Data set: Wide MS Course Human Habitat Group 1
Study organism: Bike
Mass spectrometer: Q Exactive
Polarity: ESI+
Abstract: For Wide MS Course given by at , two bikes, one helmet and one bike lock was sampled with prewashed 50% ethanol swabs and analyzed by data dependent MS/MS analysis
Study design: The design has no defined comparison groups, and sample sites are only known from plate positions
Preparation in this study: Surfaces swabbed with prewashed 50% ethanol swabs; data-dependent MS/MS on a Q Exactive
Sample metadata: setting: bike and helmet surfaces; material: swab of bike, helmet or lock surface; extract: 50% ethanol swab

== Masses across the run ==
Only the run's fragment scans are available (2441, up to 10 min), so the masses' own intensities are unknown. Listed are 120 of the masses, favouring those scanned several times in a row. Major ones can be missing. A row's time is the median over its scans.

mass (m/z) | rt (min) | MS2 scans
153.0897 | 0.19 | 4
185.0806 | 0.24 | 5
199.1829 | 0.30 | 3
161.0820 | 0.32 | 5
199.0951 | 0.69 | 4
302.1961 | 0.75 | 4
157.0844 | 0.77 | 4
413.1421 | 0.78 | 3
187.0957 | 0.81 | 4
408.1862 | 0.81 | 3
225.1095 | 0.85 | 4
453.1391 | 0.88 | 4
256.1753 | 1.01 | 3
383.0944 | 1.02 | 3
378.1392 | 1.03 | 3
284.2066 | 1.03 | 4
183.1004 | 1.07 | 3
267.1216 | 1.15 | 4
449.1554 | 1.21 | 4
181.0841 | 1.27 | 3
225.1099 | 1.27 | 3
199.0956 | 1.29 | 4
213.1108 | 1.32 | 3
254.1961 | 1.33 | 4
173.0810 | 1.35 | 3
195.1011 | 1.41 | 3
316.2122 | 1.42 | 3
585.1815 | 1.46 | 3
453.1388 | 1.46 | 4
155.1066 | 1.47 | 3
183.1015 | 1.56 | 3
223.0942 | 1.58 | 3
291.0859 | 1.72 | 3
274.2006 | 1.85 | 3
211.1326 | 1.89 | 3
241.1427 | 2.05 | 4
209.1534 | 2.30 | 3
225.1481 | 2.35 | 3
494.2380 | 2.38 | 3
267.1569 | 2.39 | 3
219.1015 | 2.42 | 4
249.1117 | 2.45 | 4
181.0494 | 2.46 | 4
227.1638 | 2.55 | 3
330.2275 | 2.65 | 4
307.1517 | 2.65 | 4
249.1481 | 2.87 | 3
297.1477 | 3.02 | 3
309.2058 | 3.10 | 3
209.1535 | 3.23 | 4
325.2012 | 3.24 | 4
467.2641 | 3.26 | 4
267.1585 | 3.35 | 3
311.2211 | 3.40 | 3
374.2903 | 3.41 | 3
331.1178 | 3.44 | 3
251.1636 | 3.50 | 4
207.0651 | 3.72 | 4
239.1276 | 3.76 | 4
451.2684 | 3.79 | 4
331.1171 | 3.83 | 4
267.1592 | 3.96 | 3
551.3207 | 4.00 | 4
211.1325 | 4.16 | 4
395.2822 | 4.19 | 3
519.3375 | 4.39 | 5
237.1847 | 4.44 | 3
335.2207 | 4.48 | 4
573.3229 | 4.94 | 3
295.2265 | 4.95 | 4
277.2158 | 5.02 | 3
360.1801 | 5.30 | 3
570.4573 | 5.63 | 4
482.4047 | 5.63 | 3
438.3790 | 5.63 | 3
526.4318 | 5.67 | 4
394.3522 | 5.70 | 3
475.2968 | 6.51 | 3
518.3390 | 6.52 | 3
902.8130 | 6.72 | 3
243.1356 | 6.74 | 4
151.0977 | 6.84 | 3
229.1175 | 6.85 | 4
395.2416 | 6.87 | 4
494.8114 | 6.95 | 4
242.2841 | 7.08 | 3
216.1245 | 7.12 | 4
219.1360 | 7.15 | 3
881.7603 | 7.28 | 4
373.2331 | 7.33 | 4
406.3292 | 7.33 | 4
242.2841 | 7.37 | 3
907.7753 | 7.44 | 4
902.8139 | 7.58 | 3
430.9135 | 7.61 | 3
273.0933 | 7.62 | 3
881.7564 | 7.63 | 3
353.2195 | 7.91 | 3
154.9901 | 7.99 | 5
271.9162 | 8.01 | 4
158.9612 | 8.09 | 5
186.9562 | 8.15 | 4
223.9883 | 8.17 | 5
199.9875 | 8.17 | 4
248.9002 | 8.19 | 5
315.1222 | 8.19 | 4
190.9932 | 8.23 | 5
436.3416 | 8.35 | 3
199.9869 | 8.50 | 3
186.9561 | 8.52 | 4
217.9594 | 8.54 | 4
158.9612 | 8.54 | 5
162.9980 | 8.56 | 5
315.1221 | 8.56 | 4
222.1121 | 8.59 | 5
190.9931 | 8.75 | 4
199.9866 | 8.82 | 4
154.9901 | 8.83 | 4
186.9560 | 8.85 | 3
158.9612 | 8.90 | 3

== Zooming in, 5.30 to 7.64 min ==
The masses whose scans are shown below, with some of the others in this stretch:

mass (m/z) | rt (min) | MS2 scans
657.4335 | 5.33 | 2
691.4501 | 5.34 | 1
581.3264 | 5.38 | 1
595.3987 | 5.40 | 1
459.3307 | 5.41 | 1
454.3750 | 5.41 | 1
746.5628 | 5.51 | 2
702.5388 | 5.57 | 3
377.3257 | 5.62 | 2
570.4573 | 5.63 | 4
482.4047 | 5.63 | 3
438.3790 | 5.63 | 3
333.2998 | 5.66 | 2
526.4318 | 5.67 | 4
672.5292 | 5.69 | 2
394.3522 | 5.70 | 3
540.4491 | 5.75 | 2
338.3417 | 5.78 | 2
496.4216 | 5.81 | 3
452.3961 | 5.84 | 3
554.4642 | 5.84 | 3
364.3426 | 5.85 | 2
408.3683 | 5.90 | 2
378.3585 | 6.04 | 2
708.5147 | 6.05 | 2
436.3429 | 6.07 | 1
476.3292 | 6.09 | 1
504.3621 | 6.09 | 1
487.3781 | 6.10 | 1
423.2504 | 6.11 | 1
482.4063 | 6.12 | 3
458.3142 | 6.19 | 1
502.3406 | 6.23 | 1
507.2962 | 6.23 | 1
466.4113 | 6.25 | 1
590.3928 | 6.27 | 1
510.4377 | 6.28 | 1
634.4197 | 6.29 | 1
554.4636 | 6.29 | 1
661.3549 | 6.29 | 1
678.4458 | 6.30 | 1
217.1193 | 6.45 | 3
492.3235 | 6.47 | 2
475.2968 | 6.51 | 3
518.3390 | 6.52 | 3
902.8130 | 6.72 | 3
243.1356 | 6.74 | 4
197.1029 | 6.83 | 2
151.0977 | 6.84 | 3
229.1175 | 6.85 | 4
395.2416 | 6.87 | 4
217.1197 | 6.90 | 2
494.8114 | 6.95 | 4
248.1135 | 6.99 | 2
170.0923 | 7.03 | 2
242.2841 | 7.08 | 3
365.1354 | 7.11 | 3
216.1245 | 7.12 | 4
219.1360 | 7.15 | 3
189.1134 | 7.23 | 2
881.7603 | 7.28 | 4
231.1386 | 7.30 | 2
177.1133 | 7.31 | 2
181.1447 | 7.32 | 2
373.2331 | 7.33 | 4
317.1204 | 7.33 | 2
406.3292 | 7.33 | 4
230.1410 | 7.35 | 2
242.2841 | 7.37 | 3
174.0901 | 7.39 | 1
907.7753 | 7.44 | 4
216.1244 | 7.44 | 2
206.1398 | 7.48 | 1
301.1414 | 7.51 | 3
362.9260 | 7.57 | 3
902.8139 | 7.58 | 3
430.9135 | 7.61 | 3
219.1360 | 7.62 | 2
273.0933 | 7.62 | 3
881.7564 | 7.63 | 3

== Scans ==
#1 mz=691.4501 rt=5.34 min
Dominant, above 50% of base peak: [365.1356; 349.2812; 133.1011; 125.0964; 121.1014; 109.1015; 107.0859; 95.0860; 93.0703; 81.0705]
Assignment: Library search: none. No confident formula. Fragments with one fitting formula: 109.1015 C8H13+, 107.0859 C8H11+, 95.0860 C7H11+, 93.0703 C7H9+, 81.0705 C6H9+.

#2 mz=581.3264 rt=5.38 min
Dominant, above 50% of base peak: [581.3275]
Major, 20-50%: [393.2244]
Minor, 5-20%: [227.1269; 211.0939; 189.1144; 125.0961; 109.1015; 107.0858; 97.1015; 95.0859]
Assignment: Best ion formula, uncertain: C29H50NaO10+.

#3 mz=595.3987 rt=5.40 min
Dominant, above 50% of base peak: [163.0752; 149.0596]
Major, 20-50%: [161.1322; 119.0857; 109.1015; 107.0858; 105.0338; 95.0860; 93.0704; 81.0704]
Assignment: Formula only (level 4): ion C37H55O6+; adduct uncertain.

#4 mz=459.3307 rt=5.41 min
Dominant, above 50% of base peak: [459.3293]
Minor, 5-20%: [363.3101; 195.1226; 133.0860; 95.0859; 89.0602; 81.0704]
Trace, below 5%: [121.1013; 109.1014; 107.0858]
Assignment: Likely formula C23H48O7 ([M+Na]+, ion C23H48NaO7+). Another ion of the same compound would help confirm this. Estimated probability 0.78.

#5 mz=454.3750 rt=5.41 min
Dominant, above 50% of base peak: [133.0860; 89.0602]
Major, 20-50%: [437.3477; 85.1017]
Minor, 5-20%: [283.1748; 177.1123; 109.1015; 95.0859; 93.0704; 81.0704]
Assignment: Elutes with scan 4, and together they fit one molecule, C23H48O7, as [M+Na]+ there and [M+NH4]+ here. [M+NH4]+ of C23H48O7; a weak lead is CCCCCCCCCCCOCCOCCOCCOCCOCCOCCO or something close to it. Estimated probability 0.58.

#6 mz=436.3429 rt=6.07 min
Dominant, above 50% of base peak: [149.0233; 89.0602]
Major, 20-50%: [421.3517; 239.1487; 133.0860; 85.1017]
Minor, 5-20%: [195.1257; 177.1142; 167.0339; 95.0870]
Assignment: Likely formula C26H42O4 ([M+NH4]+, ion C26H46NO4+). Estimated probability 0.78. Likely class: Benzene and substituted derivatives. This scan alone may not settle the call.
Candidates for C26H42O4 [M+NH4]+, with the chance of each:
Dinonyl phthalate, CCCCCCCCCOC(=O)c1ccccc1C(=O)OCCCCCCCCC 0.07
dinonan-2-yl benzene-1,3-dicarboxylate, CCCCCCCC(C)OC(=O)c1cccc(C(=O)OC(C)CCCCCCC)c1 0.03
not listed 0.90

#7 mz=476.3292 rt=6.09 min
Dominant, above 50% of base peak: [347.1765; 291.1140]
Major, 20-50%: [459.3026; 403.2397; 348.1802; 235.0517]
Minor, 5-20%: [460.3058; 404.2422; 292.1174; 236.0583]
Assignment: [M+NH4]+ of C28H43O3P; best candidate, uncertain: bis(2,4-ditert-butylphenyl) hydrogen phosphite, CC(C)(C)c1ccc(OP(O)Oc2ccc(C(C)(C)C)cc2C(C)(C)C)c(C(C)(C)C)c1. Estimated probability 0.58.
Candidates for C28H43O3P [M+NH4]+, with the chance of each:
bis(2,4-ditert-butylphenyl) hydrogen phosphite, CC(C)(C)c1ccc(OP(O)Oc2ccc(C(C)(C)C)cc2C(C)(C)C)c(C(C)(C)C)c1 0.58
not listed 0.42

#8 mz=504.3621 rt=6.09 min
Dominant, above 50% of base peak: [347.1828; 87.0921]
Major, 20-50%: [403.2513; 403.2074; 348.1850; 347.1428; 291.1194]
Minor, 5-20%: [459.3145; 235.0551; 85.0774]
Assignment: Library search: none. No confident formula. Fragments with one fitting formula: 87.0921 C4H11N2+.

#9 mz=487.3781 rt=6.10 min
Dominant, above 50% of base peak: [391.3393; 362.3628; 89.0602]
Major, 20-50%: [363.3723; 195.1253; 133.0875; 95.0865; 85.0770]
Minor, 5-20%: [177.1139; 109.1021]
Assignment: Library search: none. No confident formula. Fragments with one fitting formula: 89.0602 C4H9O2+. Commonly read as 89.0602 (polyethylene glycol unit), though other structures fit.

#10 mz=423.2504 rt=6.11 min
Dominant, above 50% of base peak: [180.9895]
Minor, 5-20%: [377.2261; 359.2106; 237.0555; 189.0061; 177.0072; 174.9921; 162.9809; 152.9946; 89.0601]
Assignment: Best ion formula, uncertain: C20H40O7P+. Estimated probability 0.62.
Candidates for C20H39O7P [M+H]+, with the chance of each:
dibutyl 2-dibutoxyphosphorylbutanedioate, CCCCOC(=O)CC(C(=O)OCCCC)P(=O)(OCCCC)OCCCC 0.36
not listed 0.64

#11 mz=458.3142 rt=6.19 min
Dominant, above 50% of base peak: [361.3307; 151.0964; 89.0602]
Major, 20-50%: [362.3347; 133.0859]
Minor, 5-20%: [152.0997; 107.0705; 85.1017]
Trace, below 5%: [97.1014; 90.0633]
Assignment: [M+NH4]+ of C21H44O7S; probably 2-[2-(2-pentadecoxyethoxy)ethoxy]ethyl hydrogen sulfate, CCCCCCCCCCCCCCCOCCOCCOCCOS(=O)(=O)O or a near isomer. Estimated probability 0.71.

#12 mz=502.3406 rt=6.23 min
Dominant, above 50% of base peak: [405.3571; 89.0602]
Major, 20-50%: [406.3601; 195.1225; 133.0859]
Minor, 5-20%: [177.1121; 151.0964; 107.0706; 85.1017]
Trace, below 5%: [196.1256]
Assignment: [M+NH4]+ of C23H48O8S; a weak lead is CCCCCCCCCCCCCCCOCCOCCOCCOCCOS(=O)(=O)O or something close to it. Estimated probability 0.65. Likely class: Organic sulfuric acids and derivatives.

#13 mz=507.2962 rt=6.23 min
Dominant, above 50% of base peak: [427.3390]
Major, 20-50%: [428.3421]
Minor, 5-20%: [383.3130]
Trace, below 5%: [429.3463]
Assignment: Elutes with scan 12, and the two masses fit one molecule, C23H48O8S, as [M+NH4]+ there and [M+Na]+ here. [M+Na]+ of C23H48O8S; a weak lead is CCCCCCCCCCCCCCCOCCOCCOCCOCCOS(=O)(=O)O or something close to it. Estimated probability 0.69.

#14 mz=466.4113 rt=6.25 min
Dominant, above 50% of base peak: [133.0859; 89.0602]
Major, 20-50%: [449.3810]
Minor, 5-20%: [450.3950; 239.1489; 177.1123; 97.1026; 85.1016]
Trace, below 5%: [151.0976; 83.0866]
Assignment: [M+NH4]+ of C25H52O6; a weak lead is CCCCCCCCCCCCCCCOCCOCCOCCOCCOCCO or something close to it. Estimated probability 0.53.

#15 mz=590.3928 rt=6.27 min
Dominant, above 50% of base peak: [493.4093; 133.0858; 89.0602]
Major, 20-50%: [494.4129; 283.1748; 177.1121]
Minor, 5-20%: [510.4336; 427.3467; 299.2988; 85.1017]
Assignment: Best ion formula, uncertain: C27H60NO10S+. Estimated probability 0.63.
Candidates for C27H56O10S [M+NH4]+, with the chance of each:
CCCCCCCCCCCCCCCOCCOCCOCCOCCOCCOCCOS(=O)(=O)O 0.49
not listed 0.51

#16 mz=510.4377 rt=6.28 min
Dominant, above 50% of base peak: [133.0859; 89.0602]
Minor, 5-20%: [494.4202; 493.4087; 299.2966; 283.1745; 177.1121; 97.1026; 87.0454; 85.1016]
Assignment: [M+NH4]+ of C27H56O7; a weak lead is CCCCCCCCCCCCCCCOCCOCCOCCOCCOCCOCCO or something close to it. Estimated probability 0.50.

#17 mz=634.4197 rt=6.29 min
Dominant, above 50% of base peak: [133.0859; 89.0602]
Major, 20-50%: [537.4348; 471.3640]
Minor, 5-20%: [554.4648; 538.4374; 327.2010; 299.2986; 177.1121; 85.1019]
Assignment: Likely formula C29H60O11S ([M+NH4]+, ion C29H64NO11S+). Estimated probability 0.86.
Candidates for C29H60O11S [M+NH4]+, with the chance of each:
CCCCCCCCCCCCCCCOCCOCCOCCOCCOCCOCCOCCOS(=O)(=O)O (in silico) 0.15
not listed 0.85

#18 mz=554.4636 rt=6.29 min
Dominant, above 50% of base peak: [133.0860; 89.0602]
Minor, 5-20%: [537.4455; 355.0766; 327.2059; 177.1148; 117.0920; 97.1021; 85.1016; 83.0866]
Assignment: Best ion formula, uncertain: C29H64NO8+. The call may need more than this one scan. Estimated probability 0.59.
Candidates for C29H60O8 [M+NH4]+, with the chance of each:
CCCCCCCCCCOCC(C)OCC(C)OCC(C)OCC(C)OCC(C)OCCOCCO (in silico) 0.12
not listed 0.88

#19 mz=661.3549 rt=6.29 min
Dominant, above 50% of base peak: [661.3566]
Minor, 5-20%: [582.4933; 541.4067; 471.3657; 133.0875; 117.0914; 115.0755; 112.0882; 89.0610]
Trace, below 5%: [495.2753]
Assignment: Appears at about the same time as scan 17, and the two masses fit one molecule, C29H60O11S, as [M+NH4]+ there and [M+2Na-H]+ here. From this scan alone: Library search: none. No confident formula. Fragments with one fitting formula: 117.0914 C6H13O2+, 115.0755 C6H11O2+.

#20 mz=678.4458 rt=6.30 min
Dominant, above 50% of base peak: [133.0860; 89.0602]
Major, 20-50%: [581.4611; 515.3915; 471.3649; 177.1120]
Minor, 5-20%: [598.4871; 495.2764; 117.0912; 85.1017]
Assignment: Likely formula C31H64O12S ([M+NH4]+, ion C31H68NO12S+). Estimated probability 0.76.
Candidates for C31H64O12S [M+NH4]+, with the chance of each:
CCCCCCCCCCCCCCCOCCOCCOCCOCCOCCOCCOCCOCCOS(=O)(=O)O (in silico) 0.17
not listed 0.83

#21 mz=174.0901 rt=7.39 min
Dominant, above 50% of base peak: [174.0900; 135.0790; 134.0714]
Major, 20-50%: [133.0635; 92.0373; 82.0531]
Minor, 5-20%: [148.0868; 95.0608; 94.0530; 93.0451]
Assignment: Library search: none. No confident formula. Fragments with one fitting formula: 134.0714 C7H8N3+.

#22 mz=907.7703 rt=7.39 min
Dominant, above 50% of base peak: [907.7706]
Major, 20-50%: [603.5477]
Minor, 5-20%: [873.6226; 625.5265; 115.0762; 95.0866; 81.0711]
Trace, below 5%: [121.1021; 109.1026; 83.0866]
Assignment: Tentatively the lipid HexCer 48:4;O2 (C54H99NO8, [M+NH4]+). Estimated probability 0.51.

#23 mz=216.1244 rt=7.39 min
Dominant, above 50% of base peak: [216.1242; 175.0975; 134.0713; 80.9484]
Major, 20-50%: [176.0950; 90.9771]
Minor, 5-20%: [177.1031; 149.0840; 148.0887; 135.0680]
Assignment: Best ion formula, uncertain: C11H14N5+. The call may need more than this one scan.

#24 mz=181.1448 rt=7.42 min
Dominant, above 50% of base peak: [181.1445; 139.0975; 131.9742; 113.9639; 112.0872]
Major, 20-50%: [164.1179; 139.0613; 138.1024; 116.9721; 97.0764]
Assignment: Best ion formula, uncertain: C9H17N4+. The call may need more than this one scan.

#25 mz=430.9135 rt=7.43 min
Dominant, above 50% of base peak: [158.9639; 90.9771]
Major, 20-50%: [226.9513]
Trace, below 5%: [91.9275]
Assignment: Reads as salt cluster ion. Estimated probability 0.84.

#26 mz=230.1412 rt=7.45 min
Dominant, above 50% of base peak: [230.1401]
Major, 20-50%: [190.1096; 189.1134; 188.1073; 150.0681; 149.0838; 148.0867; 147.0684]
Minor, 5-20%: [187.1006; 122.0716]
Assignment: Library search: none. No confident formula. Fragments with one fitting formula: 148.0867 C8H10N3+, 122.0716 C6H8N3+.

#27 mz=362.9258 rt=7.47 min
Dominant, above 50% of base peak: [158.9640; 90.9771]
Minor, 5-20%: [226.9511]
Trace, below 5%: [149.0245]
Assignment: Reads as salt cluster ion. Estimated probability 0.94.

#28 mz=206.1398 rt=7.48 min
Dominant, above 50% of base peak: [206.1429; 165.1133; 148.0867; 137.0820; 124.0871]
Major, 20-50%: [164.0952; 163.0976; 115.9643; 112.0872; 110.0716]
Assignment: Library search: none. Tentative formulas, best first: C10H16N5+ 0.89. Fragments with one fitting formula: 148.0867 C8H10N3+, 124.0871 C6H10N3+, 112.0872 C5H10N3+.

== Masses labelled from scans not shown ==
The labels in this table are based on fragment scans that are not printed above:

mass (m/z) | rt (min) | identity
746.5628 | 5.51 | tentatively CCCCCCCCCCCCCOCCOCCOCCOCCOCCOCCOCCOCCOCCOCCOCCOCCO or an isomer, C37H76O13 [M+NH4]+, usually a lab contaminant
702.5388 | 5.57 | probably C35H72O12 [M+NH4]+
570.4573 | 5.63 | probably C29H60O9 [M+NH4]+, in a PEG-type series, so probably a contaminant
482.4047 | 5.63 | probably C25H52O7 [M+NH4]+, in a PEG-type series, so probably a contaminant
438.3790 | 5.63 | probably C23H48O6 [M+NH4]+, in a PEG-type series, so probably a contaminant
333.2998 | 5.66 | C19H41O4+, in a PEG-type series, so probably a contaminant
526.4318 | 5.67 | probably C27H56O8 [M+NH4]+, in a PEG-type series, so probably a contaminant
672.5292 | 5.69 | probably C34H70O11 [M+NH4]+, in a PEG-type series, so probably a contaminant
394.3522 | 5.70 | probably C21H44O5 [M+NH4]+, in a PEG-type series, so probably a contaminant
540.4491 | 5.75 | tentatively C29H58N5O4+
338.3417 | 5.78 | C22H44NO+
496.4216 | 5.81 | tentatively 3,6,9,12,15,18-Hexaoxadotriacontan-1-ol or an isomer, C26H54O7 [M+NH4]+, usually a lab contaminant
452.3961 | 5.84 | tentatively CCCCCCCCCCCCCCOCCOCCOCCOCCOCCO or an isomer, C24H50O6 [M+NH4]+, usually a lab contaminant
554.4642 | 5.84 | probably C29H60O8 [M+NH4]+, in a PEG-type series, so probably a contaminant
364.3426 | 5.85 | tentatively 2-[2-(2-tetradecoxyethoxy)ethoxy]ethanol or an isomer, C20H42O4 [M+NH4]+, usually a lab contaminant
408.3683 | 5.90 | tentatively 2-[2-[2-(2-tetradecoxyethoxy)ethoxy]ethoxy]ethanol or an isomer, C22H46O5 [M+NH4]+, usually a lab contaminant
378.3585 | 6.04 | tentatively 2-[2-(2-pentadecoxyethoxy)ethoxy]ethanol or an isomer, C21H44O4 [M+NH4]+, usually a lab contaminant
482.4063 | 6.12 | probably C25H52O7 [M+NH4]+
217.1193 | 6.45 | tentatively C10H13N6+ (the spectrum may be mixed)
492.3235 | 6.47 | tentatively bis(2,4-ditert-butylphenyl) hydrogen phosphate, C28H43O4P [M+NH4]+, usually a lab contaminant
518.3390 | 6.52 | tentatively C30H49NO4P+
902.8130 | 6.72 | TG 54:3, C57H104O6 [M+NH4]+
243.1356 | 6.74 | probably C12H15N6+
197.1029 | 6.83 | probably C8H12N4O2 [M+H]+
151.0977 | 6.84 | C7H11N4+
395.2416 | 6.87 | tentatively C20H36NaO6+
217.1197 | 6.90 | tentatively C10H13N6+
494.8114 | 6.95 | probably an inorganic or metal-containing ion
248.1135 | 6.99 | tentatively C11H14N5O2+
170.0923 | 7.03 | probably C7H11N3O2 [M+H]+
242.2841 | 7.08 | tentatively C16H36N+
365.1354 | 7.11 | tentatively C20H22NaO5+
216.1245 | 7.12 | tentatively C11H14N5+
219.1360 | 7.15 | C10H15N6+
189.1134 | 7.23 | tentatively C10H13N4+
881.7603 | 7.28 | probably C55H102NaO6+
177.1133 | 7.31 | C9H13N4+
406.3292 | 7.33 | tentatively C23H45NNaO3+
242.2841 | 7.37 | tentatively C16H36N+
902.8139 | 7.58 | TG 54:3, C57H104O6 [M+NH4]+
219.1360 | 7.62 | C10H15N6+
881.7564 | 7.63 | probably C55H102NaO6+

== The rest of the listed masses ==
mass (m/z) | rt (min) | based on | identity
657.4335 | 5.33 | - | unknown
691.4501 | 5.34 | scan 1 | unknown
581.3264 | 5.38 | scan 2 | tentatively C29H50NaO10+
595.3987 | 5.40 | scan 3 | C37H55O6+
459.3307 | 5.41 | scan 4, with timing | probably [M+Na]+ of the molecule that gives 454.3750 (tentatively CCCCCCCCCCCOCCOCCOCCOCCOCCOCCO or an isomer), usually a lab contaminant
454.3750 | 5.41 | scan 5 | tentatively CCCCCCCCCCCOCCOCCOCCOCCOCCOCCO or an isomer, C23H48O7 [M+NH4]+, usually a lab contaminant
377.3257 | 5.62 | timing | probably [M+H]+ of the molecule that gives 394.3522 (C21H44O5), in a PEG-type series, so probably a contaminant
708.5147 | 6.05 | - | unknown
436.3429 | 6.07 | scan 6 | probably C26H42O4 [M+NH4]+
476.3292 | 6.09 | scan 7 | tentatively bis(2,4-ditert-butylphenyl) hydrogen phosphite, C28H43O3P [M+NH4]+, usually a lab contaminant
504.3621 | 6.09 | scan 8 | unknown
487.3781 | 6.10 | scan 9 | unknown
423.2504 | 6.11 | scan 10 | tentatively C20H40O7P+
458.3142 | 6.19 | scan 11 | likely 2-[2-(2-pentadecoxyethoxy)ethoxy]ethyl hydrogen sulfate or an isomer, C21H44O7S [M+NH4]+, usually a lab contaminant
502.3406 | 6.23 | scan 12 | tentatively CCCCCCCCCCCCCCCOCCOCCOCCOCCOS(=O)(=O)O or an isomer, C23H48O8S [M+NH4]+, usually a lab contaminant
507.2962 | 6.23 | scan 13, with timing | probably [M+Na]+ of the molecule that gives 502.3406 (tentatively CCCCCCCCCCCCCCCOCCOCCOCCOCCOS(=O)(=O)O or an isomer), usually a lab contaminant
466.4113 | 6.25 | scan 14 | tentatively CCCCCCCCCCCCCCCOCCOCCOCCOCCOCCO or an isomer, C25H52O6 [M+NH4]+, usually a lab contaminant
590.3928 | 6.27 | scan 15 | tentatively C27H60NO10S+, in a PEG-type series, so probably a contaminant
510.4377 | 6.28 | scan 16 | tentatively CCCCCCCCCCCCCCCOCCOCCOCCOCCOCCOCCO or an isomer, C27H56O7 [M+NH4]+, usually a lab contaminant
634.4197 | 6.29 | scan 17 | probably C29H60O11S [M+NH4]+, in a PEG-type series, so probably a contaminant
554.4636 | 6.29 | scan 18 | tentatively C29H64NO8+
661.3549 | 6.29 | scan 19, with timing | probably [M+2Na-H]+ of the molecule that gives 634.4197 (C29H60O11S), in a PEG-type series, so probably a contaminant
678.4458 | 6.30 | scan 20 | probably C31H64O12S [M+NH4]+, in a PEG-type series, so probably a contaminant
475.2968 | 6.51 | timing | probably [M+H]+ of the molecule that gives 492.3235 (C28H43O4P), usually a lab contaminant
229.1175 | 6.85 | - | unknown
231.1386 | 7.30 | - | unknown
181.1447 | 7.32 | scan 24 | tentatively C9H17N4+
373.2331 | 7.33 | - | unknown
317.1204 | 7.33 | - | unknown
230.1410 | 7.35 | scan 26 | unknown
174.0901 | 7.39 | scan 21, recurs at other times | unknown (perhaps background, or a peak's tail)
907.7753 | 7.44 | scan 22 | tentatively HexCer 48:4;O2, C54H99NO8 [M+NH4]+
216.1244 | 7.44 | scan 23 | tentatively C11H14N5+
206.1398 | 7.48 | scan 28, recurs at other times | unknown (perhaps background, or a peak's tail)
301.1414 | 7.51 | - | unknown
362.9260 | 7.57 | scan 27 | probably a salt cluster ion
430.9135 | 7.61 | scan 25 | probably a salt cluster ion
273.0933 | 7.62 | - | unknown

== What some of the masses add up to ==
- At 5.41 min, 2 masses probably come from one molecule, tentatively CCCCCCCCCCCOCCOCCOCCOCCOCCOCCO or an isomer (C23H48O7), usually a lab contaminant: 454.3750 [M+NH4]+ and 459.3307 [M+Na]+.
- At 5.70 min, 2 masses probably come from one molecule, C21H44O5, in a PEG-type series, so probably a contaminant: 394.3522 [M+NH4]+ and 377.3257 [M+H]+.
- At 6.23 min, 2 masses probably come from one molecule, tentatively CCCCCCCCCCCCCCCOCCOCCOCCOCCOS(=O)(=O)O or an isomer (C23H48O8S), usually a lab contaminant: 502.3406 [M+NH4]+ and 507.2962 [M+Na]+.
- At 6.29 min, 2 masses probably come from one molecule, C29H60O11S, in a PEG-type series, so probably a contaminant: 634.4197 [M+NH4]+ and 661.3549 [M+2Na-H]+.
- At 6.47 min, 2 masses probably come from one molecule, tentatively bis(2,4-ditert-butylphenyl) hydrogen phosphate (C28H43O4P), usually a lab contaminant: 492.3235 [M+NH4]+ and 475.2968 [M+H]+.